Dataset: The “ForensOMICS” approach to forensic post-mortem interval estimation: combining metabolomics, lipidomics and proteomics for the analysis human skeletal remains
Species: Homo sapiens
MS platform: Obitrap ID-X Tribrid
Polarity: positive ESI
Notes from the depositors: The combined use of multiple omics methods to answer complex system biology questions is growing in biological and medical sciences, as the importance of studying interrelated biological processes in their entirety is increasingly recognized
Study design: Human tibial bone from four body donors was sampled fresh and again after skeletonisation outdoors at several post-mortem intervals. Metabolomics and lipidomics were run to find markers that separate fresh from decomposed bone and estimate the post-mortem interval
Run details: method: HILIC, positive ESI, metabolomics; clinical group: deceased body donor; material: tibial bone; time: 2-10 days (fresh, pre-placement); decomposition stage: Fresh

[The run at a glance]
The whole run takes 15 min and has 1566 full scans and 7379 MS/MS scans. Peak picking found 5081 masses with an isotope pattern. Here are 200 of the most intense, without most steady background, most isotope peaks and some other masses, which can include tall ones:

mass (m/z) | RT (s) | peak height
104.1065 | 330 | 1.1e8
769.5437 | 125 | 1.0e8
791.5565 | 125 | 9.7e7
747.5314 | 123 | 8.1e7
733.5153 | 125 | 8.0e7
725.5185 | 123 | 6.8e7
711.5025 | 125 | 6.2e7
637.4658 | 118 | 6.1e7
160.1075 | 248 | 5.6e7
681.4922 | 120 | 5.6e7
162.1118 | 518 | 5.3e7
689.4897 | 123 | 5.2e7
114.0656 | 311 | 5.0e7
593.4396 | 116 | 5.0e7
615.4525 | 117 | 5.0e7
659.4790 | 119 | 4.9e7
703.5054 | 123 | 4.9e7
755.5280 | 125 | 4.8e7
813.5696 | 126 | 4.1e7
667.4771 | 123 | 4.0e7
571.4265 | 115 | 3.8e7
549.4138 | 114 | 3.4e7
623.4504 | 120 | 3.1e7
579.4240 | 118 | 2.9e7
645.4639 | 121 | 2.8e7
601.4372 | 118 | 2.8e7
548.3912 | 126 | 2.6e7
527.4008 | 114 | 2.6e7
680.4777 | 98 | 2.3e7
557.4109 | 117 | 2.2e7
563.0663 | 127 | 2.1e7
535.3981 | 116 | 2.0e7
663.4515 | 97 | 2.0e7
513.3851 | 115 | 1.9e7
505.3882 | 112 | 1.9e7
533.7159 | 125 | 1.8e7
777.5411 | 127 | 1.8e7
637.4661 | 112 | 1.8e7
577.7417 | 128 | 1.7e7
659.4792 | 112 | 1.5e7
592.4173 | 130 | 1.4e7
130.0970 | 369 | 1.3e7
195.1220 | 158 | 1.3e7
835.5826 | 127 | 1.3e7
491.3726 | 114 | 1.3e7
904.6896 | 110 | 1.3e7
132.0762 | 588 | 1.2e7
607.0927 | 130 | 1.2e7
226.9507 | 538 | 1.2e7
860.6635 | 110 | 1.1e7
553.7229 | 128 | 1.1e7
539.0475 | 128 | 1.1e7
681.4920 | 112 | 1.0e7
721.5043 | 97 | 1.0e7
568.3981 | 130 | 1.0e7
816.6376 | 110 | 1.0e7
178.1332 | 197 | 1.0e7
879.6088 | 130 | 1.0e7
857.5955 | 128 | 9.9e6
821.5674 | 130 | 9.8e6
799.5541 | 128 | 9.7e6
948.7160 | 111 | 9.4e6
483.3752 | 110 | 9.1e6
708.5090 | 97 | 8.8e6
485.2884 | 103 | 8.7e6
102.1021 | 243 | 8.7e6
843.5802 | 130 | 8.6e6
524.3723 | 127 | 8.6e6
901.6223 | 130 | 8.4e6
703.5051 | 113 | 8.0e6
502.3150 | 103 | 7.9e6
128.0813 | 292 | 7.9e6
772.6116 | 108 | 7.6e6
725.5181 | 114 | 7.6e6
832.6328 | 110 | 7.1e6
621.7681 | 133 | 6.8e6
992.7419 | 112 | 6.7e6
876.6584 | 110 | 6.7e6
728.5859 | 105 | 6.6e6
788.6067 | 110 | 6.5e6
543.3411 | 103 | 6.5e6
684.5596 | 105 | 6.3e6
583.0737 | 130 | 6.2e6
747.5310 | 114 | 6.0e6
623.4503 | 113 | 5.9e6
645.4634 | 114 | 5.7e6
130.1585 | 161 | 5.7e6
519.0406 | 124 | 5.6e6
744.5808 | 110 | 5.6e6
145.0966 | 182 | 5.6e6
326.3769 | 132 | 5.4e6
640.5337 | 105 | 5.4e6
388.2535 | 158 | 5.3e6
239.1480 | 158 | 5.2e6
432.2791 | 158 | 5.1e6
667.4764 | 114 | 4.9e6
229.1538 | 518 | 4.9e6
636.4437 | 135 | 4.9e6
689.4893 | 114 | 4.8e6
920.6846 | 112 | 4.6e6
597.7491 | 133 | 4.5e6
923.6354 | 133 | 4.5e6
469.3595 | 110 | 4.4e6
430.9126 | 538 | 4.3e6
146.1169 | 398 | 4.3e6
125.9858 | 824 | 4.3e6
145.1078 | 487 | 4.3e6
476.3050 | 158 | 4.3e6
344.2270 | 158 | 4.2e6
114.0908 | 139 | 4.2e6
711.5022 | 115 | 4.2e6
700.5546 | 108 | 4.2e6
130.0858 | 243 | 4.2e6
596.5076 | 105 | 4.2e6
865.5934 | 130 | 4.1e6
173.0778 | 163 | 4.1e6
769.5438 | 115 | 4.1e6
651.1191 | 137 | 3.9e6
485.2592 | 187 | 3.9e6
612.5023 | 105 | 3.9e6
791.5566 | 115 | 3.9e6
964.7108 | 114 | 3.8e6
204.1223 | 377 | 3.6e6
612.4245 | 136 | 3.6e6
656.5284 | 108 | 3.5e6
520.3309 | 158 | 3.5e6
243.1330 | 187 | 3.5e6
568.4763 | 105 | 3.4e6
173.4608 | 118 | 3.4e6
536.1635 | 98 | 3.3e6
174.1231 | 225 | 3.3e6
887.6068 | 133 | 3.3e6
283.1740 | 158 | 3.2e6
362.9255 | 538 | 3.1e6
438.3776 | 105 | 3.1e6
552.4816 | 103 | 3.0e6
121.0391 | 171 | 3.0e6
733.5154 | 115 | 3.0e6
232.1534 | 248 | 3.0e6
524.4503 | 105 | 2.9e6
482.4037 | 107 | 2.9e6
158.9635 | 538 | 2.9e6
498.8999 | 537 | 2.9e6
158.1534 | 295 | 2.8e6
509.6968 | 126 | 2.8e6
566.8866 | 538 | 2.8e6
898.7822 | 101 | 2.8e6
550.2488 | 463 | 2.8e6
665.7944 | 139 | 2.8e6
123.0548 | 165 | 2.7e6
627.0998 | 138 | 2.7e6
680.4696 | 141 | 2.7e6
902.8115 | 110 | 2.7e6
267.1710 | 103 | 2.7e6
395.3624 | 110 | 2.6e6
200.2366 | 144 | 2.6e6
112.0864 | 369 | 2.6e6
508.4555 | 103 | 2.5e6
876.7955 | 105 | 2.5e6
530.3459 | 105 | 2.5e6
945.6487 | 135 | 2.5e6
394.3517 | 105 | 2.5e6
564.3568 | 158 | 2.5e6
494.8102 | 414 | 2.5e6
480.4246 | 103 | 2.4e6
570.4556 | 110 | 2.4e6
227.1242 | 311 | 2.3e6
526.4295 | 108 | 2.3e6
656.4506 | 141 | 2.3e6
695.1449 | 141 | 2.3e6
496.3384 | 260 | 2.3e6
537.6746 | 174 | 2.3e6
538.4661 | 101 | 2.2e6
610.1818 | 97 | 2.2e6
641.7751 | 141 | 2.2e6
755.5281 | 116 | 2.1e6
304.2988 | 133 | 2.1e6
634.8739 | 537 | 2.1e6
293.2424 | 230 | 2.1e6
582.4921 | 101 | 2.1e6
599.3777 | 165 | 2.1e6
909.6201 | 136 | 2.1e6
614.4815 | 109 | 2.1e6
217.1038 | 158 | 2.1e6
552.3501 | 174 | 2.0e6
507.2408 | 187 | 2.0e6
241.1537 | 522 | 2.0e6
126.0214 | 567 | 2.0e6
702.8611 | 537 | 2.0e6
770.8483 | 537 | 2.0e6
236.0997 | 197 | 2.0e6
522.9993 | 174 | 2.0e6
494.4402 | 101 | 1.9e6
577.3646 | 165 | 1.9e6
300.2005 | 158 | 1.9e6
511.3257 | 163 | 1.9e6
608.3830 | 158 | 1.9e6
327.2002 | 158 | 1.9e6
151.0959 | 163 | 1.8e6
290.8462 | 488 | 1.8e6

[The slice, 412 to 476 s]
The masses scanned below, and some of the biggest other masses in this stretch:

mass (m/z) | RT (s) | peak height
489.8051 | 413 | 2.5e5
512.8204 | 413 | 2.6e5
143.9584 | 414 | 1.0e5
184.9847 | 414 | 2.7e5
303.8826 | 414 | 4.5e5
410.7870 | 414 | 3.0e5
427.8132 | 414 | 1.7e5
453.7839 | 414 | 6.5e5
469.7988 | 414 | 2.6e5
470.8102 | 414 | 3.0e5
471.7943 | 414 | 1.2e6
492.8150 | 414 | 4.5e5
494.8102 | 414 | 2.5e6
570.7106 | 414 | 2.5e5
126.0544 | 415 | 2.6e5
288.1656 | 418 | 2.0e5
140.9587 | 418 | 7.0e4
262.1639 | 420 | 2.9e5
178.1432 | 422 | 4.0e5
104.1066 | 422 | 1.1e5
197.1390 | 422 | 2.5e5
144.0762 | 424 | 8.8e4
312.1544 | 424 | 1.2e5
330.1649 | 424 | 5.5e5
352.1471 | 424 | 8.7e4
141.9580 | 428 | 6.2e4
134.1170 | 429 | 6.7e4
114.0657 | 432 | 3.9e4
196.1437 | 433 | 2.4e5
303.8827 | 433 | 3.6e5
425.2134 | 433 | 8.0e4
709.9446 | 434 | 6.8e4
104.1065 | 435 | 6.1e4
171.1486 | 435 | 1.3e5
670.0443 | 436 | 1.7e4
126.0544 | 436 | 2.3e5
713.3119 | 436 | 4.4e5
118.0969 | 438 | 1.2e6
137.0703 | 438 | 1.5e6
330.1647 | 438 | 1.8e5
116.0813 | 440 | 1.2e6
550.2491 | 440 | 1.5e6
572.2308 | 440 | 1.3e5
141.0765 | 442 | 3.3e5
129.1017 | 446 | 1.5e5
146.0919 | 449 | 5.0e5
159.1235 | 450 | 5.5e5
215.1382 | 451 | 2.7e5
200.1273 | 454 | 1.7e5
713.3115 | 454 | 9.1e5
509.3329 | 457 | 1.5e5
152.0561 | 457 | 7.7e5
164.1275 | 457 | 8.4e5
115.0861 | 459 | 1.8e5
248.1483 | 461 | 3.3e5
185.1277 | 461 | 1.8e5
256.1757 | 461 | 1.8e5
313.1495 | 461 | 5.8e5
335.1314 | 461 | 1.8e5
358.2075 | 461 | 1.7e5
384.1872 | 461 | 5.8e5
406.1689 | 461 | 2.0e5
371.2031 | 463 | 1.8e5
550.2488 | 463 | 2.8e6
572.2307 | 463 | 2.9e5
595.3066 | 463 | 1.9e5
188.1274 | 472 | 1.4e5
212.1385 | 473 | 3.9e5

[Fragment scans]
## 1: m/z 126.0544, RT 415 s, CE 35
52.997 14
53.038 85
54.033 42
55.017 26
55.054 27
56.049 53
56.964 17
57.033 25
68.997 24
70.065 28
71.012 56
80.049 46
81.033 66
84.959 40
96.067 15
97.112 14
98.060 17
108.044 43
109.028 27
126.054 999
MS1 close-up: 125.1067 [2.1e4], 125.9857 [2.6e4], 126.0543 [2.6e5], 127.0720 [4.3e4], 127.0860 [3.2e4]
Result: C6H8NO2+; most likely C6H7NO2 as [M+H]+. No structure assigned. Estimated probability 0.98.
Ranked candidates for C6H7NO2 [M+H]+: 2-methyl-4H-1,4-oxazepin-5-one, CC1=CNC(=O)C=CO1 (6%) | Cc1occc(=O)c1N (in silico) (4%) | Cc1c(N)occc1=O (in silico) (3%) | none of these (87%)
Assigned peaks: 53.038 = C4H5+ loss of C2H3NO2 | 54.033 = C3H4N+ loss of C3H4O2 | 55.017 = C3H3O+ loss of C3H5NO | 55.054 = C4H7+ loss of C2HNO2 | 56.049 = C3H6N+ loss of C3H2O2 | 57.033 = C3H5O+ loss of C3H3NO | 68.997 = C3HO2+ loss of C3H7N | 70.065 = C4H8N+ loss of C2O2 | 71.012 = C3H3O2+ loss of C3H5N | 80.049 = C5H6N+ loss of CH2O2 | 81.033 = C5H5O+ loss of CH3NO | 98.060 = C5H8NO+ loss of CO | 108.044 = C6H6NO+ loss of H2O | 109.028 = C6H5O2+ loss of NH3 | 126.054 = C6H8NO2+ precursor

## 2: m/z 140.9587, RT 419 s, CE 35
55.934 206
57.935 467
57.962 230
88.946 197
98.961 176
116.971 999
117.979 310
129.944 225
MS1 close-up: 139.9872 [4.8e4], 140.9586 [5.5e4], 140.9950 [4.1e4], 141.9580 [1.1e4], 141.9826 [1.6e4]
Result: Reads as inorganic or metal-containing ion. Estimated probability 0.65.

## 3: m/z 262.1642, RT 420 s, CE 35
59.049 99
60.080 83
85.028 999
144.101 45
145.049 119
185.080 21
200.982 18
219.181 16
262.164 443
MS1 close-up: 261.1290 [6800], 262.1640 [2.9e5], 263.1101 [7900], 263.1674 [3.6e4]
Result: Fragments are those of a acylcarnitine. Mass fits CAR 5:0;O, C12H23NO5, as [M+H]+. Only the carbons, unsaturation and extra oxygens of the chain are known.
Assigned peaks: 59.049 = C3H7O+ | 60.080 = C3H10N+ | 85.028 = C4H5O2+ | 144.101 = C7H14NO2+ | 145.049 = C6H9O4+ | 262.164 = C12H24NO5+ precursor

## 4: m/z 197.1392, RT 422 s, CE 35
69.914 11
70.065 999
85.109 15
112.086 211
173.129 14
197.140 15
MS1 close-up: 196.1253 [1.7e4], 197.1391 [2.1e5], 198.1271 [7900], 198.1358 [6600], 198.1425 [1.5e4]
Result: Tentative composition C9H17N4O+. Estimated probability 0.81.
Assigned peaks: 70.065 = C4H8N+ | 112.086 = C5H10N3+ loss of C4H7NO | 197.140 = C9H17N4O+ precursor

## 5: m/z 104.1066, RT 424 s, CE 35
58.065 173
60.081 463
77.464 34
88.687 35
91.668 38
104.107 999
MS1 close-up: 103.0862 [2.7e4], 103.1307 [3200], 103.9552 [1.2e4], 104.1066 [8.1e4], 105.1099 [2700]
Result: Tentatively Choline, C[N+](C)(C)CCO (C5H14NO, [M]+). Estimated probability 0.58. Likely class: Organonitrogen compounds.
Ranked candidates for C5H14NO [M]+: Choline, C[N+](C)(C)CCO (58%) | none of these (42%)
Assigned peaks: 58.065 = C3H8N+ loss of C2H6O | 60.081 = C3H10N+ loss of C2H4O | 104.107 = C5H14NO+ precursor

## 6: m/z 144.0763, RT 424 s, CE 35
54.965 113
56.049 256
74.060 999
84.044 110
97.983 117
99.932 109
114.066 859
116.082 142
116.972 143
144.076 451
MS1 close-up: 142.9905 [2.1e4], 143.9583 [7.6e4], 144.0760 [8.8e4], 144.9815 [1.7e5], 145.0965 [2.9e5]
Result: C5H10N3O2+; most likely C5H9N3O2 as [M+H]+. No structure assigned. Estimated probability 0.88.
Assigned peaks: 56.049 = C3H6N+ loss of C2H4N2O2 | 74.060 = C3H8NO+ loss of C2H2N2O | 84.044 = C4H6NO+ loss of CH4N2O | 114.066 = C4H8N3O+ loss of CH2O | 116.082 = C4H10N3O+ loss of CO | 144.076 = C5H10N3O2+ precursor

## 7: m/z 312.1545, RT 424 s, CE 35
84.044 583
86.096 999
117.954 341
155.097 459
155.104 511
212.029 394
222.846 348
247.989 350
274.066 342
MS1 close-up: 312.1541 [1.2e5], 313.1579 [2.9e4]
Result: Tentative composition C14H22N3O5+. This scan alone may not settle the call. Estimated probability 0.86.
Ranked candidates for C14H21N3O5 [M+H]+: C=C(NC(=O)C(CC(C)C)NC(=O)C1CCC(=O)N1)C(=O)O (in silico) (8%) | C=C(NC(=O)C(NC(=O)C1CCC(=O)N1)C(C)CC)C(=O)O (in silico) (4%) | none of these (88%)
Assigned peaks: 84.044 = C4H6NO+ | 86.096 = C5H12N+ | 212.029 = C7H6N3O5+

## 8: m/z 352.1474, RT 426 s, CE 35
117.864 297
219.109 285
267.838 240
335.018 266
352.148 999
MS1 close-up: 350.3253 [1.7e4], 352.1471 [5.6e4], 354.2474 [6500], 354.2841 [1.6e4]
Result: The ion is C14H23N3NaO6+. This scan alone may not settle the call.

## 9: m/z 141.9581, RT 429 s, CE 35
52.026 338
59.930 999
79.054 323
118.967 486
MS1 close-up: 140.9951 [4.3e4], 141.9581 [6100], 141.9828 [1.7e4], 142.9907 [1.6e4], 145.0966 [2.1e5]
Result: Reads as inorganic or metal-containing ion. This scan alone may not settle the call. Estimated probability 0.78. The spectrum may be mixed.

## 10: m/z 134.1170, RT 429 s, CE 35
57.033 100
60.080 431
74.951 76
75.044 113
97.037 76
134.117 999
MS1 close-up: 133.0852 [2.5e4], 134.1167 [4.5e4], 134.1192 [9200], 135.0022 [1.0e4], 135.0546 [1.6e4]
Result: The ion is C6H16NO2+. Estimated probability 1.00. Likely class: Organonitrogen compounds.
Ranked candidates for C6H16NO2 [M]+: 2,3-dihydroxypropyl(trimethyl)azanium, C[N+](C)(C)CC(O)CO (26%) | 2-hydroperoxypropyl(trimethyl)azanium, CC(C[N+](C)(C)C)OO (6%) | 1,2-dihydroxypropyl(trimethyl)azanium, CC(O)C(O)[N+](C)(C)C (3%) | none of these (65%)
Assigned peaks: 57.033 = C3H5O+ | 60.080 = C3H10N+ loss of C3H6O2 | 75.044 = C3H7O2+ loss of C3H9N | 134.117 = C6H16NO2+ precursor

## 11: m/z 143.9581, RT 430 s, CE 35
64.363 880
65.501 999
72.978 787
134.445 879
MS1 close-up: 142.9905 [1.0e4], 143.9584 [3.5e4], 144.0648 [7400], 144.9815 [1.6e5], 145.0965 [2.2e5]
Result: Reads as inorganic or metal-containing ion. This scan alone may not settle the call. Estimated probability 0.73.

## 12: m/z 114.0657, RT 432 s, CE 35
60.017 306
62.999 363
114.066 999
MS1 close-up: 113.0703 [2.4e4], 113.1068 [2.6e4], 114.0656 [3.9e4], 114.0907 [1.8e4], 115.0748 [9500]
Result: Tentative composition C4H8N3O+. May be an in-source fragment.

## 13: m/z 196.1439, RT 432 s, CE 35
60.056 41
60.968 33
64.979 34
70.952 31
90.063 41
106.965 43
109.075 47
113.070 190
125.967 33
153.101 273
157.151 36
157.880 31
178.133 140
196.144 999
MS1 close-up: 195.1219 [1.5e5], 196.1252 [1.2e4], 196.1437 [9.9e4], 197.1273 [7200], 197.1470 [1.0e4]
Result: C10H18N3O+; most likely C10H17N3O as [M+H]+. No structure assigned. Estimated probability 0.88.
Assigned peaks: 109.075 = C6H9N2+ loss of C4H9NO | 113.070 = C5H9N2O+ loss of C5H9N | 153.101 = C8H13N2O+ loss of C2H5N | 178.133 = C10H16N3+ loss of H2O | 196.144 = C10H18N3O+ precursor

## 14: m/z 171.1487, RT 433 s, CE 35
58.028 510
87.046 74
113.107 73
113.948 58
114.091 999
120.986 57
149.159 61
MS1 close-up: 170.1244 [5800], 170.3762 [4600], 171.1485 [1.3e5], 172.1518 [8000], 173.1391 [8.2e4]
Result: C9H19N2O+; most likely C9H18N2O as [M+H]+. No structure assigned. Estimated probability 0.73.
Assigned peaks: 58.028 = C2H4NO+ | 113.107 = C6H13N2+ loss of C3H6O | 114.091 = C6H12NO+ loss of C3H7N

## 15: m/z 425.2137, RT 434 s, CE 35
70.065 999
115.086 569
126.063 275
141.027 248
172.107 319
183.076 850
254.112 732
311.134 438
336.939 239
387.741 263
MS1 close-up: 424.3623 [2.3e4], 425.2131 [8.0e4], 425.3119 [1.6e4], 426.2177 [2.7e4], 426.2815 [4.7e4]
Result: C18H29N6O6+; most likely C18H28N6O6 as [M+H]+. No structure assigned. Estimated probability 0.76.
Assigned peaks: 70.065 = C4H8N+ | 115.086 = C5H11N2O+ | 172.107 = C7H14N3O2+ | 183.076 = C8H11N2O3+ | 254.112 = C11H16N3O4+ | 311.134 = C13H19N4O5+

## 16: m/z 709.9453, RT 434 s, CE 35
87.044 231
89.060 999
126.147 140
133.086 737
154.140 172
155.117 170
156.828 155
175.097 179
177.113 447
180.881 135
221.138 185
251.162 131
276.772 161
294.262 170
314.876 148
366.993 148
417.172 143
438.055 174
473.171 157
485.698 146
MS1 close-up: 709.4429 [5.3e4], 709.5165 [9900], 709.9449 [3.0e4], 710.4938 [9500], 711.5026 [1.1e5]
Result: No annotation. The spectrum may be mixed.

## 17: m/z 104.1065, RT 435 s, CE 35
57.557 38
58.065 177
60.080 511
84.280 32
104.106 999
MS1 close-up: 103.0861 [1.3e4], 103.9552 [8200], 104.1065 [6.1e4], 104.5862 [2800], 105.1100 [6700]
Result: Tentatively Choline, C[N+](C)(C)CCO (C5H14NO, [M]+). Estimated probability 0.58. Likely class: Organonitrogen compounds.
Ranked candidates for C5H14NO [M]+: Choline, C[N+](C)(C)CCO (58%) | none of these (42%)
Assigned peaks: 58.065 = C3H8N+ loss of C2H6O | 60.080 = C3H10N+ loss of C2H4O | 104.106 = C5H14NO+ precursor

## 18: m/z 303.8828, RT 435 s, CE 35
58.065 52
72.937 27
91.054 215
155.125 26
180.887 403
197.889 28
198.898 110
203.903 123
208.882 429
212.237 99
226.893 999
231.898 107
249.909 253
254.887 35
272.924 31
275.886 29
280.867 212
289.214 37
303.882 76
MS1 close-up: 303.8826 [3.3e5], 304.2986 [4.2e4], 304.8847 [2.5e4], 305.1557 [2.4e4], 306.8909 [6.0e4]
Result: Reads as inorganic or metal-containing ion. Estimated probability 0.80.

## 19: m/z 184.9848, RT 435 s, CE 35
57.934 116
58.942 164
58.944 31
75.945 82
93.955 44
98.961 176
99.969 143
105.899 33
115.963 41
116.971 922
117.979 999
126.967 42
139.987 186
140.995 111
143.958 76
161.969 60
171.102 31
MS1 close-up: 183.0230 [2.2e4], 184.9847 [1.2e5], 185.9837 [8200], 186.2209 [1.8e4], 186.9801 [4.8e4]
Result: Reads as inorganic or metal-containing ion. Estimated probability 0.80.

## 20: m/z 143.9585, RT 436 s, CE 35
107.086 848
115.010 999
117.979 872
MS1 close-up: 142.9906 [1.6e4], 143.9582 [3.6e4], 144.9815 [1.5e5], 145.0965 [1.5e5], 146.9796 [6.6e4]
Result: Reads as inorganic or metal-containing ion. This scan alone may not settle the call. Estimated probability 0.78.

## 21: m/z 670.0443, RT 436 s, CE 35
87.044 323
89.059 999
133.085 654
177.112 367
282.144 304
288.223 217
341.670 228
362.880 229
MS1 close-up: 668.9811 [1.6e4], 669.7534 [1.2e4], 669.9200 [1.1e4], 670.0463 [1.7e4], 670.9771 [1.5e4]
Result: No confident match or formula. The spectrum may be mixed.

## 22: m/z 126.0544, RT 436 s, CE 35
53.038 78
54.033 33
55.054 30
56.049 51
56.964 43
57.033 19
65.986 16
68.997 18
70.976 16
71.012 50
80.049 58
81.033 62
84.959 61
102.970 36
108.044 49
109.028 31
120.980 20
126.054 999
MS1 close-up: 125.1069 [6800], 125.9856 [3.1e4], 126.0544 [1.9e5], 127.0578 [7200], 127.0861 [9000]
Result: C6H8NO2+; most likely C6H7NO2 as [M+H]+. No structure assigned. Estimated probability 0.79.
Ranked candidates for C6H7NO2 [M+H]+: 7-methyl-4H-1,4-oxazepin-5-one, CC1=CC(=O)NC=CO1 (9%) | 2-methyl-4H-1,4-oxazepin-5-one, CC1=CNC(=O)C=CO1 (6%) | Cc1occc(=O)c1N (in silico) (4%) | 2-methyl-1,4-oxazepin-6-ol, CC1=CN=CC(O)=CO1 (3%) | Cc1c(N)occc1=O (in silico) (3%) | none of these (75%)
Assigned peaks: 53.038 = C4H5+ loss of C2H3NO2 | 54.033 = C3H4N+ loss of C3H4O2 | 55.054 = C4H7+ loss of C2HNO2 | 56.049 = C3H6N+ loss of C3H2O2 | 57.033 = C3H5O+ loss of C3H3NO | 68.997 = C3HO2+ loss of C3H7N | 71.012 = C3H3O2+ loss of C3H5N | 80.049 = C5H6N+ loss of CH2O2 | 81.033 = C5H5O+ loss of CH3NO | 108.044 = C6H6NO+ loss of H2O | 109.028 = C6H5O2+ loss of NH3 | 126.054 = C6H8NO2+ precursor

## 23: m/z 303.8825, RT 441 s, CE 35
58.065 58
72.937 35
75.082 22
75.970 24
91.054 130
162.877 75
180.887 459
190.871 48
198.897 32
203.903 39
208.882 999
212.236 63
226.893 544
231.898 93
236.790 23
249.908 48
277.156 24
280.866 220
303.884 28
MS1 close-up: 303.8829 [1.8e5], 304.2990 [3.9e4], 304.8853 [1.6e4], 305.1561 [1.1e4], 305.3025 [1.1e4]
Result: Reads as inorganic or metal-containing ion. Estimated probability 0.80.

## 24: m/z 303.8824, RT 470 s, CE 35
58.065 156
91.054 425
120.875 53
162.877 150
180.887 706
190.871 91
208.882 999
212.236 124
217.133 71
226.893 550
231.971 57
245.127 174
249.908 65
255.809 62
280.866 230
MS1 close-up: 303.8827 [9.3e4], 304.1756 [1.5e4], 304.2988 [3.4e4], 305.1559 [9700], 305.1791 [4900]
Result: Reads as inorganic or metal-containing ion. Estimated probability 0.80.

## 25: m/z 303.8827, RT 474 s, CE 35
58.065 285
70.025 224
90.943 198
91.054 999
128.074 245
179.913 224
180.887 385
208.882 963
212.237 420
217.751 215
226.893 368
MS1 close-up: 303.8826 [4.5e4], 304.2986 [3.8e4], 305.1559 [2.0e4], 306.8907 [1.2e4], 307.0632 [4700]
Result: Reads as inorganic or metal-containing ion. This scan alone may not settle the call. Estimated probability 0.78.

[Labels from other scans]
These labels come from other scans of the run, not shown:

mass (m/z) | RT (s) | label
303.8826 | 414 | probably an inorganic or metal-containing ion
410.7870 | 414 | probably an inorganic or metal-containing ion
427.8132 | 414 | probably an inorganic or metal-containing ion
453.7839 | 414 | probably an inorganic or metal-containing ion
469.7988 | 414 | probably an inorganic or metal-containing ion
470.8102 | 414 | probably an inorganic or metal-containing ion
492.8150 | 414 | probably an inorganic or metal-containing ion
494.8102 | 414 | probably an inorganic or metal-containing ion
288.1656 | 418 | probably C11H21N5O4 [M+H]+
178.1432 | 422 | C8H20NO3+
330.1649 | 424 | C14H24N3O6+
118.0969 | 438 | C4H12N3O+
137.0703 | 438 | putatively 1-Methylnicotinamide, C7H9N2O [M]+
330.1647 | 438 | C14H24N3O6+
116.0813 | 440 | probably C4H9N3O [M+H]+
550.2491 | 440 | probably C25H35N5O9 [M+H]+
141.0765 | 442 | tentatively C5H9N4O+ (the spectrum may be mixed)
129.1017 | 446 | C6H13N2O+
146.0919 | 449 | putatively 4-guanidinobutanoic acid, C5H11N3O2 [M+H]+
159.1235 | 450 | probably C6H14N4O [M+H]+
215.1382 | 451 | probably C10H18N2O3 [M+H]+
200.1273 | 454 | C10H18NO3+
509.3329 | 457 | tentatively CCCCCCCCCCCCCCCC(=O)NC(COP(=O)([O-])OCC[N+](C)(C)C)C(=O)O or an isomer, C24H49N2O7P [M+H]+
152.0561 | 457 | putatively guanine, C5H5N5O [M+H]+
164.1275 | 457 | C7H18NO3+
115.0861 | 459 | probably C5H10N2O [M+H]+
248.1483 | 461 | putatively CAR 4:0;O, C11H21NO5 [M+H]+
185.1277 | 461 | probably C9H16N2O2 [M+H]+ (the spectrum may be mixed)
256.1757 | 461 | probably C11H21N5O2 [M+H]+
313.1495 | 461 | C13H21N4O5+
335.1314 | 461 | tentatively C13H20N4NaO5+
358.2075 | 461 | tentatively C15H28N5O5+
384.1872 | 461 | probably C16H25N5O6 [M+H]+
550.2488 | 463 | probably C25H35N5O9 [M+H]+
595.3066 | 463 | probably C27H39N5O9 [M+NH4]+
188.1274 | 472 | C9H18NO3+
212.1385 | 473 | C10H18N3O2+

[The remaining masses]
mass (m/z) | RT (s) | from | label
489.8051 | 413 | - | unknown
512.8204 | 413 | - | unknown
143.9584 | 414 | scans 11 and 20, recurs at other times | probably an inorganic or metal-containing ion (perhaps background, or a peak's tail)
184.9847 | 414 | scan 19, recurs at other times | probably an inorganic or metal-containing ion (perhaps background, or a peak's tail)
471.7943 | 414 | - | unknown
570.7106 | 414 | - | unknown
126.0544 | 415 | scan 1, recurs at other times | probably C6H7NO2 [M+H]+ (perhaps background, or a peak's tail)
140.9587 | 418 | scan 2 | probably an inorganic or metal-containing ion
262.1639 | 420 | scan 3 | CAR 5:0;O, C12H23NO5 [M+H]+
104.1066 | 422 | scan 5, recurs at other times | tentatively Choline, C5H14NO [M]+ (perhaps background, or a peak's tail)
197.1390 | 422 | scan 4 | tentatively C9H17N4O+
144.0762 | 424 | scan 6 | probably C5H9N3O2 [M+H]+
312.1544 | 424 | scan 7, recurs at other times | tentatively C14H22N3O5+ (perhaps background, or a peak's tail)
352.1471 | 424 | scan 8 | probably C14H23N3NaO6+
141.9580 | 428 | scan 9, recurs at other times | probably an inorganic or metal-containing ion (perhaps background, or a peak's tail)
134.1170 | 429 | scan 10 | C6H16NO2+
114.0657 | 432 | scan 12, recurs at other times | tentatively C4H8N3O+ (perhaps background, or a peak's tail)
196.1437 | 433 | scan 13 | probably C10H17N3O [M+H]+
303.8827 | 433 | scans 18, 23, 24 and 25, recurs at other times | probably an inorganic or metal-containing ion (perhaps background, or a peak's tail)
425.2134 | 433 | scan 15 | probably C18H28N6O6 [M+H]+
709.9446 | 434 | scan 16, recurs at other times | unknown (perhaps background, or a peak's tail)
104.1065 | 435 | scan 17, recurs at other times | tentatively Choline, C5H14NO [M]+ (perhaps background, or a peak's tail)
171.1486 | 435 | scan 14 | probably C9H18N2O [M+H]+
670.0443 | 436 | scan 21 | unknown
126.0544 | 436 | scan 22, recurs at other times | probably C6H7NO2 [M+H]+ (perhaps background, or a peak's tail)
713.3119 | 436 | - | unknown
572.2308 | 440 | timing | probably [M+Na]+ of the molecule that gives 550.2491 (C25H35N5O9)
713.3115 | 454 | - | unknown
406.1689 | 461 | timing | probably [M+Na]+ of the molecule that gives 384.1872 (C16H25N5O6)
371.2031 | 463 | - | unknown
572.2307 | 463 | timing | probably [M+Na]+ of the molecule that gives 550.2488 (C25H35N5O9)

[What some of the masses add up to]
- At 440 s, 2 masses probably come from one molecule, C25H35N5O9: 550.2491 [M+H]+ and 572.2308 [M+Na]+.
- At 461 s, 2 masses probably come from one molecule, C16H25N5O6: 384.1872 [M+H]+ and 406.1689 [M+Na]+.
- At 463 s, 2 masses probably come from one molecule, C25H35N5O9: 550.2488 [M+H]+ and 572.2307 [M+Na]+.